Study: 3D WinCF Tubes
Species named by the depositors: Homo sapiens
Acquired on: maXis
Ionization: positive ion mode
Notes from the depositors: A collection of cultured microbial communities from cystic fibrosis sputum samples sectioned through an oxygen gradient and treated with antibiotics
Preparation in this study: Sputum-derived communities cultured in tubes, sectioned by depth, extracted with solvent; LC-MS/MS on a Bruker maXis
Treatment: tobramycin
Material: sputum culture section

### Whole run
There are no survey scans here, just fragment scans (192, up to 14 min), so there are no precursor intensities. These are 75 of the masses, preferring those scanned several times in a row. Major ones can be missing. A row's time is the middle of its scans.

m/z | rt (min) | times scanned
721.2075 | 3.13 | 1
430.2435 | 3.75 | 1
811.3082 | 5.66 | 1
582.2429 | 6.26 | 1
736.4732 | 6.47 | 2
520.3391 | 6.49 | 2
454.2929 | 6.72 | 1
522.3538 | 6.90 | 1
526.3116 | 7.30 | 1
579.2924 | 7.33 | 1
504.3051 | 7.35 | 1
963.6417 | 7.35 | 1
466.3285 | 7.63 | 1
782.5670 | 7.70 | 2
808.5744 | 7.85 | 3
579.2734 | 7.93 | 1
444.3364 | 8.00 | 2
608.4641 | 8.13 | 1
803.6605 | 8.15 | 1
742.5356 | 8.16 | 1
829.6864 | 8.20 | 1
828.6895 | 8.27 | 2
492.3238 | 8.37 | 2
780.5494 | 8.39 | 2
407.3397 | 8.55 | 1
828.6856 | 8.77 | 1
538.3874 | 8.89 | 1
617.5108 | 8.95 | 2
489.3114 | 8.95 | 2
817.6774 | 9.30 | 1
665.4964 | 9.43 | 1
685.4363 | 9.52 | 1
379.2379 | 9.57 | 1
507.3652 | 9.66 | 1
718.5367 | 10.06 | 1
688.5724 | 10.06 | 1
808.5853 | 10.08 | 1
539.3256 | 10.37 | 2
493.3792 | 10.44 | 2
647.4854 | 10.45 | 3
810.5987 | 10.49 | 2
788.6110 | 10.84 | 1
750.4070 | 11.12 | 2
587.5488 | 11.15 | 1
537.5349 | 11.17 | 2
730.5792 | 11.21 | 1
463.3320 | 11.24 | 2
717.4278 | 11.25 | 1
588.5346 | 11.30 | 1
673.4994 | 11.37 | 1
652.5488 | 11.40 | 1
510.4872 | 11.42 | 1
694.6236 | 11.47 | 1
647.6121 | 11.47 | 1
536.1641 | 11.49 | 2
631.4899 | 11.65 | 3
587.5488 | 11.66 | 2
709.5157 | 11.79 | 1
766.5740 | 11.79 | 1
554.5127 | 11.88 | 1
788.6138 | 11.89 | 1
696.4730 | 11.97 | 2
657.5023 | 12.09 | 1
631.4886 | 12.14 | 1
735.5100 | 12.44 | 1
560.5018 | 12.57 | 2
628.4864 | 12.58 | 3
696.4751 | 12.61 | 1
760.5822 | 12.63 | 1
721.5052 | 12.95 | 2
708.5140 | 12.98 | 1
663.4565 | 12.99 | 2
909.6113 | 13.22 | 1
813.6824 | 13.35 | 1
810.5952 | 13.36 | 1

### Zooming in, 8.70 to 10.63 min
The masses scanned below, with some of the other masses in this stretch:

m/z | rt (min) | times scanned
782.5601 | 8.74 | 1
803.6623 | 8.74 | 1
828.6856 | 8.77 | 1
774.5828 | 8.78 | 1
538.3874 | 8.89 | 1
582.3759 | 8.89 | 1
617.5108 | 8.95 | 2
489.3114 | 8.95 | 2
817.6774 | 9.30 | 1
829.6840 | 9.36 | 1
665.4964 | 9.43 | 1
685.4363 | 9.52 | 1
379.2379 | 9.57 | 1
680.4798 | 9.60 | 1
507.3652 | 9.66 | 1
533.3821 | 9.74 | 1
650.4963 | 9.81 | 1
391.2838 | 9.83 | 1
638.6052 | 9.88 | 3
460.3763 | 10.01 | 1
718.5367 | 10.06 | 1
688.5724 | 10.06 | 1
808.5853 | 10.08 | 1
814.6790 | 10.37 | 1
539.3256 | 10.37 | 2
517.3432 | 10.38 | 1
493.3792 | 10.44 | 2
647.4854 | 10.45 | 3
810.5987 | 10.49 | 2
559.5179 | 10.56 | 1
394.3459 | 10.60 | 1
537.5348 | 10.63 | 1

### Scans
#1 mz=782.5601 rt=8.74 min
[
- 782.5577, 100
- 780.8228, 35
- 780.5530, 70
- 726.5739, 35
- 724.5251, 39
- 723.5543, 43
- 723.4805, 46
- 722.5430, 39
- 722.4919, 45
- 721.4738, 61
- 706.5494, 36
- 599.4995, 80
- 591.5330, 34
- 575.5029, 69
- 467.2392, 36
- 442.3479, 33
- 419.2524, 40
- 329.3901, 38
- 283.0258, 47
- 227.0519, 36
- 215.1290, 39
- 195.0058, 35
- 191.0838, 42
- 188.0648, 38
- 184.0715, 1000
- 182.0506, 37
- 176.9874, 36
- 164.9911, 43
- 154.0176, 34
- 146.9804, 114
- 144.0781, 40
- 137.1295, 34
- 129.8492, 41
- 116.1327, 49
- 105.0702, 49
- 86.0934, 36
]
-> Ion formula probably C42H82NNaO8P+. A better scan would help confirm this.

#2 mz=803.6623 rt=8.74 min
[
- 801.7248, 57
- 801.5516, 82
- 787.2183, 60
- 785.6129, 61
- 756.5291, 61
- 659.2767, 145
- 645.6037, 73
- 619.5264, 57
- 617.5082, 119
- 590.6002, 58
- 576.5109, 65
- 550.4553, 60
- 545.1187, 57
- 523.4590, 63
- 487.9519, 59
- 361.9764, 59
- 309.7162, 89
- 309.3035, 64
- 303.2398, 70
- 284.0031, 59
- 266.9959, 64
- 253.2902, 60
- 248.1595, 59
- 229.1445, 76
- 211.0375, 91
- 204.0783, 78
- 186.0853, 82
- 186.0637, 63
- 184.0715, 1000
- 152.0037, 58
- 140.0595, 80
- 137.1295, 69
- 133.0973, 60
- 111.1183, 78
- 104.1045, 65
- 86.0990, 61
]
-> Ion formula probably C45H92N2O7P+.

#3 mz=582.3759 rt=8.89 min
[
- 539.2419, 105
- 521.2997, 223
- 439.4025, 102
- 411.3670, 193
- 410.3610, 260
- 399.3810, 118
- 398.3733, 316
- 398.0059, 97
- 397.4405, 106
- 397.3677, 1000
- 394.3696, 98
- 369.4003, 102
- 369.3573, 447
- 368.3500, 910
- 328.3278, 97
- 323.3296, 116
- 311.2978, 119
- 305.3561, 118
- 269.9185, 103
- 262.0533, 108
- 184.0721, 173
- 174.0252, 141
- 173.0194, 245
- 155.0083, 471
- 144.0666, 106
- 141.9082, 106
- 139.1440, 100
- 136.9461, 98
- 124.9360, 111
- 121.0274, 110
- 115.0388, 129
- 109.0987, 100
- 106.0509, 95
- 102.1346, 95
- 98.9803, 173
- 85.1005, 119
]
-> A weak lead: LPS 22:0, C28H56NO9P, [M+H]+.

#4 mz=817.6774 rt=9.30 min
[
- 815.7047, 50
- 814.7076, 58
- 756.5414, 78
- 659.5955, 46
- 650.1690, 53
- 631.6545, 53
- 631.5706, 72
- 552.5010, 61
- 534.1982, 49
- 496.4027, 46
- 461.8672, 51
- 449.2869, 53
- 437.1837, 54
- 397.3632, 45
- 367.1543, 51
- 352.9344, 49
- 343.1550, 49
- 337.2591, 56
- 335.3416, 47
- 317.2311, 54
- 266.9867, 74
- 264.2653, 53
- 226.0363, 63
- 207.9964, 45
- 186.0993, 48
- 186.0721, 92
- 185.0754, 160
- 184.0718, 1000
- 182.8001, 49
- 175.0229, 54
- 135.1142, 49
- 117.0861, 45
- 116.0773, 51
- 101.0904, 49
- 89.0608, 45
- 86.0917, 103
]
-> Ion C46H94N2O7P+, likely [M+NH4]+ of C46H90NO7P; structure open.

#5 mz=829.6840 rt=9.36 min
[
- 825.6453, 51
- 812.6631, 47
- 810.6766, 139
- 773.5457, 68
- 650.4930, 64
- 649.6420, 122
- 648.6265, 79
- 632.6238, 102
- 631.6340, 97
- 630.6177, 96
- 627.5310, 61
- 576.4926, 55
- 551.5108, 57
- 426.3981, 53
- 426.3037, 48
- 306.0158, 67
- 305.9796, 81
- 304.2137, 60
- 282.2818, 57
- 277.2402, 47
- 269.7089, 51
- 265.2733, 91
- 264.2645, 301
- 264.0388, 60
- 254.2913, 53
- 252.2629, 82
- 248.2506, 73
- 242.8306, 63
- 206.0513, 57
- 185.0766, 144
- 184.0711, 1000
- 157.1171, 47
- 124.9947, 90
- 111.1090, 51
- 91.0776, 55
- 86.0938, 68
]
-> Ion formula probably C47H94N2O7P+. A better scan would help confirm this.

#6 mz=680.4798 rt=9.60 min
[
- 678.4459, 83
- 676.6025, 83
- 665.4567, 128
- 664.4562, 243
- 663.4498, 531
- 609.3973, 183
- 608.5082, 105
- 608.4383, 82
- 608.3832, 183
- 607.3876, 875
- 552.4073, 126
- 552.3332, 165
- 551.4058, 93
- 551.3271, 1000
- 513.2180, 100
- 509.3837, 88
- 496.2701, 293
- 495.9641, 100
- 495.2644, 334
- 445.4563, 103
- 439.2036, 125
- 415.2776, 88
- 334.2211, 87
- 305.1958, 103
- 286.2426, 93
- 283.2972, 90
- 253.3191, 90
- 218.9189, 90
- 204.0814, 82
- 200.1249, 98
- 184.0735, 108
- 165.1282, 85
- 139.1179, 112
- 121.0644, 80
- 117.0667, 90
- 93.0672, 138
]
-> Fragment formulas: 663.4498 C42H64O4P+, 607.3876 C38H56O4P+, 551.3271 C34H48O4P+, 495.2644 C30H40O4P+. [M+NH4]+ of C42H63O4P; a weak lead is Tris(2,4-di-tert-butylphenyl)phosphate, CC(C)(C)c1ccc(OP(=O)(Oc2ccc(C(C)(C)C)cc2C(C)(C)C)Oc2ccc(C(C)(C)C)cc2C(C)(C)C)c(C(C)(C)C)c1 or something close to it. Likely class: Organic phosphoric acids and derivatives.
Chance of each structure for C42H63O4P [M+NH4]+: 0.43 Tris(2,4-di-tert-butylphenyl)phosphate, CC(C)(C)c1ccc(OP(=O)(Oc2ccc(C(C)(C)C)cc2C(C)(C)C)Oc2ccc(C(C)(C)C)cc2C(C)(C)C)c(C(C)(C)C)c1 | 0.57 something else

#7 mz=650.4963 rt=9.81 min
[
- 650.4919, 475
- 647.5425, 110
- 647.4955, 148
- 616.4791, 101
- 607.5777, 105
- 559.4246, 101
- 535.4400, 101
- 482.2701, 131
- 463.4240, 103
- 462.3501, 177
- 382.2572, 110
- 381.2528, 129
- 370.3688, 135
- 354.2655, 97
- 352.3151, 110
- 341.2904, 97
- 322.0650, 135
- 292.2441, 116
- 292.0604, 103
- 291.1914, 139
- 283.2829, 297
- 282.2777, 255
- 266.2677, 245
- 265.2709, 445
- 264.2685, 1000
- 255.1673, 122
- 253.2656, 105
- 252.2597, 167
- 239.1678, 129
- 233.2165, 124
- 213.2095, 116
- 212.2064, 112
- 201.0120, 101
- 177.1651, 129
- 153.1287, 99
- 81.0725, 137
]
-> Ion formula probably C36H69NNaO7+. This ion alone may not settle the call.

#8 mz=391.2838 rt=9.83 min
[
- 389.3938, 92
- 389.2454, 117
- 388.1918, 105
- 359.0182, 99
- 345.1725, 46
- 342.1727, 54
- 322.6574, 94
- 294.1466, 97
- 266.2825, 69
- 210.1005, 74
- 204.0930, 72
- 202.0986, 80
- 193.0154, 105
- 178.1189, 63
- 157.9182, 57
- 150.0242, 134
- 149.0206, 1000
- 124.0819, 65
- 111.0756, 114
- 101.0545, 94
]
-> Ion formula probably C24H39O4+. Some main peaks are unassigned, so the spectrum may be mixed.

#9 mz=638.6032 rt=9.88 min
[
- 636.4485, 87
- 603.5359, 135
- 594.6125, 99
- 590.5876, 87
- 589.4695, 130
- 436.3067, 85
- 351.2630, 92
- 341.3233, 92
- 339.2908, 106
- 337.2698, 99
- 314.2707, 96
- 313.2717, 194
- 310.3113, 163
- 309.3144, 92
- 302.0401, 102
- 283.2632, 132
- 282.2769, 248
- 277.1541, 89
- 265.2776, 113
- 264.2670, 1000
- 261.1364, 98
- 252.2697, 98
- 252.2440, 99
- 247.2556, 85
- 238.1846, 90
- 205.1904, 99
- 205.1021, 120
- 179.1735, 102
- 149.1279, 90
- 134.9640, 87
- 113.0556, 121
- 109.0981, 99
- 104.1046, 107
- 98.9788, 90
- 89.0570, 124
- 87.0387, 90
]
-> Assigned product ions: 282.2769 C18H36NO+, 264.2670 C18H34N+. A weak lead: Cer 40:1;O3, C40H79NO4, [M+H]+.

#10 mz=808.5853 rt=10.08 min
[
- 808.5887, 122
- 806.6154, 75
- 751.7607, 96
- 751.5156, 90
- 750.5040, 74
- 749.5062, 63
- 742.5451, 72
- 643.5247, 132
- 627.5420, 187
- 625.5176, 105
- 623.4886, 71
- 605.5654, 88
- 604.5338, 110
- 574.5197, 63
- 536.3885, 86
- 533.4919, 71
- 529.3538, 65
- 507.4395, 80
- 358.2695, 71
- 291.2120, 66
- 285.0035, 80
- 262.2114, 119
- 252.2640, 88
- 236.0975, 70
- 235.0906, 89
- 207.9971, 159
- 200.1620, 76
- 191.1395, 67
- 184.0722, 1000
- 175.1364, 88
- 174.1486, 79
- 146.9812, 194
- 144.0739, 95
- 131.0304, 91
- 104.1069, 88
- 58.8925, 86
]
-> Ion formula probably C46H83NO8P+. Likely class: Glycerophospholipids.

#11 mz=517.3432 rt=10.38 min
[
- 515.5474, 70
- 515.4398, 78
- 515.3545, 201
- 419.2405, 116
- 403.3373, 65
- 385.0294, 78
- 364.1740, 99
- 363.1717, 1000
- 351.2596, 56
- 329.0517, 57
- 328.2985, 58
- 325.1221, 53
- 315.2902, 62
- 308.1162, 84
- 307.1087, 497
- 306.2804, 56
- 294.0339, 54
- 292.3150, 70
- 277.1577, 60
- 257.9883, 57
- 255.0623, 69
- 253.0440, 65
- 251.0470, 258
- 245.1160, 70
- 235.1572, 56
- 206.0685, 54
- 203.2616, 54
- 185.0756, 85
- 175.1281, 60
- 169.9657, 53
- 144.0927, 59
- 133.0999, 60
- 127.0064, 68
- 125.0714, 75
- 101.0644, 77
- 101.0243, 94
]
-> Ion C31H50O4P+, likely [M+H]+ of C31H49O4P; structure open. Likely class: Organic phosphoric acids and derivatives. A better scan would help confirm this.
Chance of each structure for C31H49O4P [M+H]+: 0.13 CC(C)OP(=O)(Oc1ccc(C(C)(C)C)cc1C(C)(C)C)Oc1ccc(C(C)(C)C)cc1C(C)(C)C (in silico) | 0.06 CCCOP(=O)(Oc1ccc(C(C)(C)C)cc1C(C)(C)C)Oc1ccc(C(C)(C)C)cc1C(C)(C)C (in silico) | 0.81 something else

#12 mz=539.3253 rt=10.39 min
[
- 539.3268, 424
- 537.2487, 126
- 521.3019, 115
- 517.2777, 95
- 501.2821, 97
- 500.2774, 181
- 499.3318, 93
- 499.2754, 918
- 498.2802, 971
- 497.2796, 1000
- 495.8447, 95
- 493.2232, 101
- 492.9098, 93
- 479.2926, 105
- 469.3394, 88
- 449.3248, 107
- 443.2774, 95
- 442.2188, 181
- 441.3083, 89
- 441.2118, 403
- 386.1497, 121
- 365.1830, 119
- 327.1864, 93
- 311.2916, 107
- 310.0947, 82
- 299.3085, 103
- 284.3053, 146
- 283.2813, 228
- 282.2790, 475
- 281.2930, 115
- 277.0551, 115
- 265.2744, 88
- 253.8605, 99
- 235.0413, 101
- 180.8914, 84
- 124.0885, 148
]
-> Elutes with scan 11, and the two masses fit one molecule, C31H49O4P, as [M+H]+ there and [M+Na]+ here. So this ion is probably C31H49NaO4P+.

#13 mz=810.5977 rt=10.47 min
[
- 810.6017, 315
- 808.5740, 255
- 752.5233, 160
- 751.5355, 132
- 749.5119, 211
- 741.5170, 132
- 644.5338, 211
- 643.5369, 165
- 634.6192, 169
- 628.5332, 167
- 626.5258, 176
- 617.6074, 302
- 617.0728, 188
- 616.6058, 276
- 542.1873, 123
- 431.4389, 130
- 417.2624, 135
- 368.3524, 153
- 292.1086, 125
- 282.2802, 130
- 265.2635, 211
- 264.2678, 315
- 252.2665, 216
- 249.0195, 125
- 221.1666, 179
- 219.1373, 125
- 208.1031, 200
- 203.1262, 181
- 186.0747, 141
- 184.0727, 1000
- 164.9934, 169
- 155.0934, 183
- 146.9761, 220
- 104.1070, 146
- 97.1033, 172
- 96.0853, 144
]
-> Ion C46H85NO8P+, likely [M+H]+ of C46H84NO8P; structure open. Likely class: Glycerophospholipids.

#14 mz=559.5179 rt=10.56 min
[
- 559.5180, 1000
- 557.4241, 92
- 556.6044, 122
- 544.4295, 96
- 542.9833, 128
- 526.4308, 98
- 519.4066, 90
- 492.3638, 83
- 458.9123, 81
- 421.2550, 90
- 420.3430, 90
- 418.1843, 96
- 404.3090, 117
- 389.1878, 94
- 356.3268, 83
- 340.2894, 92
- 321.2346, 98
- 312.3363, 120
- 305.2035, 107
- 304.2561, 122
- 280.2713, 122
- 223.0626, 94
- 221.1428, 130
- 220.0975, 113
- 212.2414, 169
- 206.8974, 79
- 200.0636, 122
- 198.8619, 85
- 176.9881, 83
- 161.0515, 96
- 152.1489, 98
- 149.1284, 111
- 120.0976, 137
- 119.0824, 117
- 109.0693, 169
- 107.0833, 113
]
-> Ion formula probably C34H68N2NaO2+. This ion alone may not settle the call.

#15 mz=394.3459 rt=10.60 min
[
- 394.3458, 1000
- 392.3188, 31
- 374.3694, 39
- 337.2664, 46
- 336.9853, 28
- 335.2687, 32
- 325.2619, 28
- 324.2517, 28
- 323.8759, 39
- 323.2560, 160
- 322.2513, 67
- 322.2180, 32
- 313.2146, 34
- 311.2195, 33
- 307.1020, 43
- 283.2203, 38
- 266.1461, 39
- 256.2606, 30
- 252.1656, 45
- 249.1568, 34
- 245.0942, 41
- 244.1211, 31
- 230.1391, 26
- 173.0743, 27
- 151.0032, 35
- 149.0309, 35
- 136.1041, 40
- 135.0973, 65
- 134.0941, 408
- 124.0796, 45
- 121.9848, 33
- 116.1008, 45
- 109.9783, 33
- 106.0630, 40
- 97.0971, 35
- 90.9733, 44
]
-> The ion is C28H44N+. A better scan would help confirm this.

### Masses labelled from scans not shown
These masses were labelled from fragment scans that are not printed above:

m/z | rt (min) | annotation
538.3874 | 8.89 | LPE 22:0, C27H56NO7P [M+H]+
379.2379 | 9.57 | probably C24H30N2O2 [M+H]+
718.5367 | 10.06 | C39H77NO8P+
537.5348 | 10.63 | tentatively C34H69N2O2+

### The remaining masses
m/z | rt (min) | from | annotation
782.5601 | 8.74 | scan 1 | tentatively C42H82NNaO8P+
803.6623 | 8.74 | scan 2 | tentatively C45H92N2O7P+
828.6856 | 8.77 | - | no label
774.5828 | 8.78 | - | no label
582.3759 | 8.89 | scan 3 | tentatively LPS 22:0, C28H56NO9P [M+H]+
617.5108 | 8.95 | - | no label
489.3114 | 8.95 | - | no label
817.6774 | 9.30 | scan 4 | probably C46H90NO7P [M+NH4]+
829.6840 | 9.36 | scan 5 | tentatively C47H94N2O7P+
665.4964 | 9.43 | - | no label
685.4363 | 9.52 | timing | probably [M+Na]+ of the molecule that gives 680.4798 (tentatively Tris(2,4-di-tert-butylphenyl)phosphate or an isomer), usually a lab contaminant
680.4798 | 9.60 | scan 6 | tentatively Tris(2,4-di-tert-butylphenyl)phosphate or an isomer, C42H63O4P [M+NH4]+, usually a lab contaminant
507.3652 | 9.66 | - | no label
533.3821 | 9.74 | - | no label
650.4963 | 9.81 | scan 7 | tentatively C36H69NNaO7+
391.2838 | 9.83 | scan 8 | tentatively C24H39O4+ (the spectrum may be mixed)
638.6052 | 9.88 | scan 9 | tentatively Cer 40:1;O3, C40H79NO4 [M+H]+
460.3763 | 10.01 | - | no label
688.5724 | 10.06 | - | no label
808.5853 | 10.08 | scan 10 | tentatively C46H83NO8P+
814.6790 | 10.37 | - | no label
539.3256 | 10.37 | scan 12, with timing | probably [M+Na]+ of the molecule that gives 517.3432 (C31H49O4P)
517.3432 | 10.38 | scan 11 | probably C31H49O4P [M+H]+
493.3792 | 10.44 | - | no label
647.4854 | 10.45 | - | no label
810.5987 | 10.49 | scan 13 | probably C46H84NO8P [M+H]+
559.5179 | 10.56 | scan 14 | tentatively C34H68N2NaO2+
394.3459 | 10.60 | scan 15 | probably C28H44N+

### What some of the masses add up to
- At 9.60 min, 2 masses probably come from one molecule, tentatively Tris(2,4-di-tert-butylphenyl)phosphate or an isomer (C42H63O4P), usually a lab contaminant: 680.4798 [M+NH4]+ and 685.4363 [M+Na]+.
- At 10.38 min, 2 masses probably come from one molecule, C31H49O4P: 517.3432 [M+H]+ and 539.3256 [M+Na]+.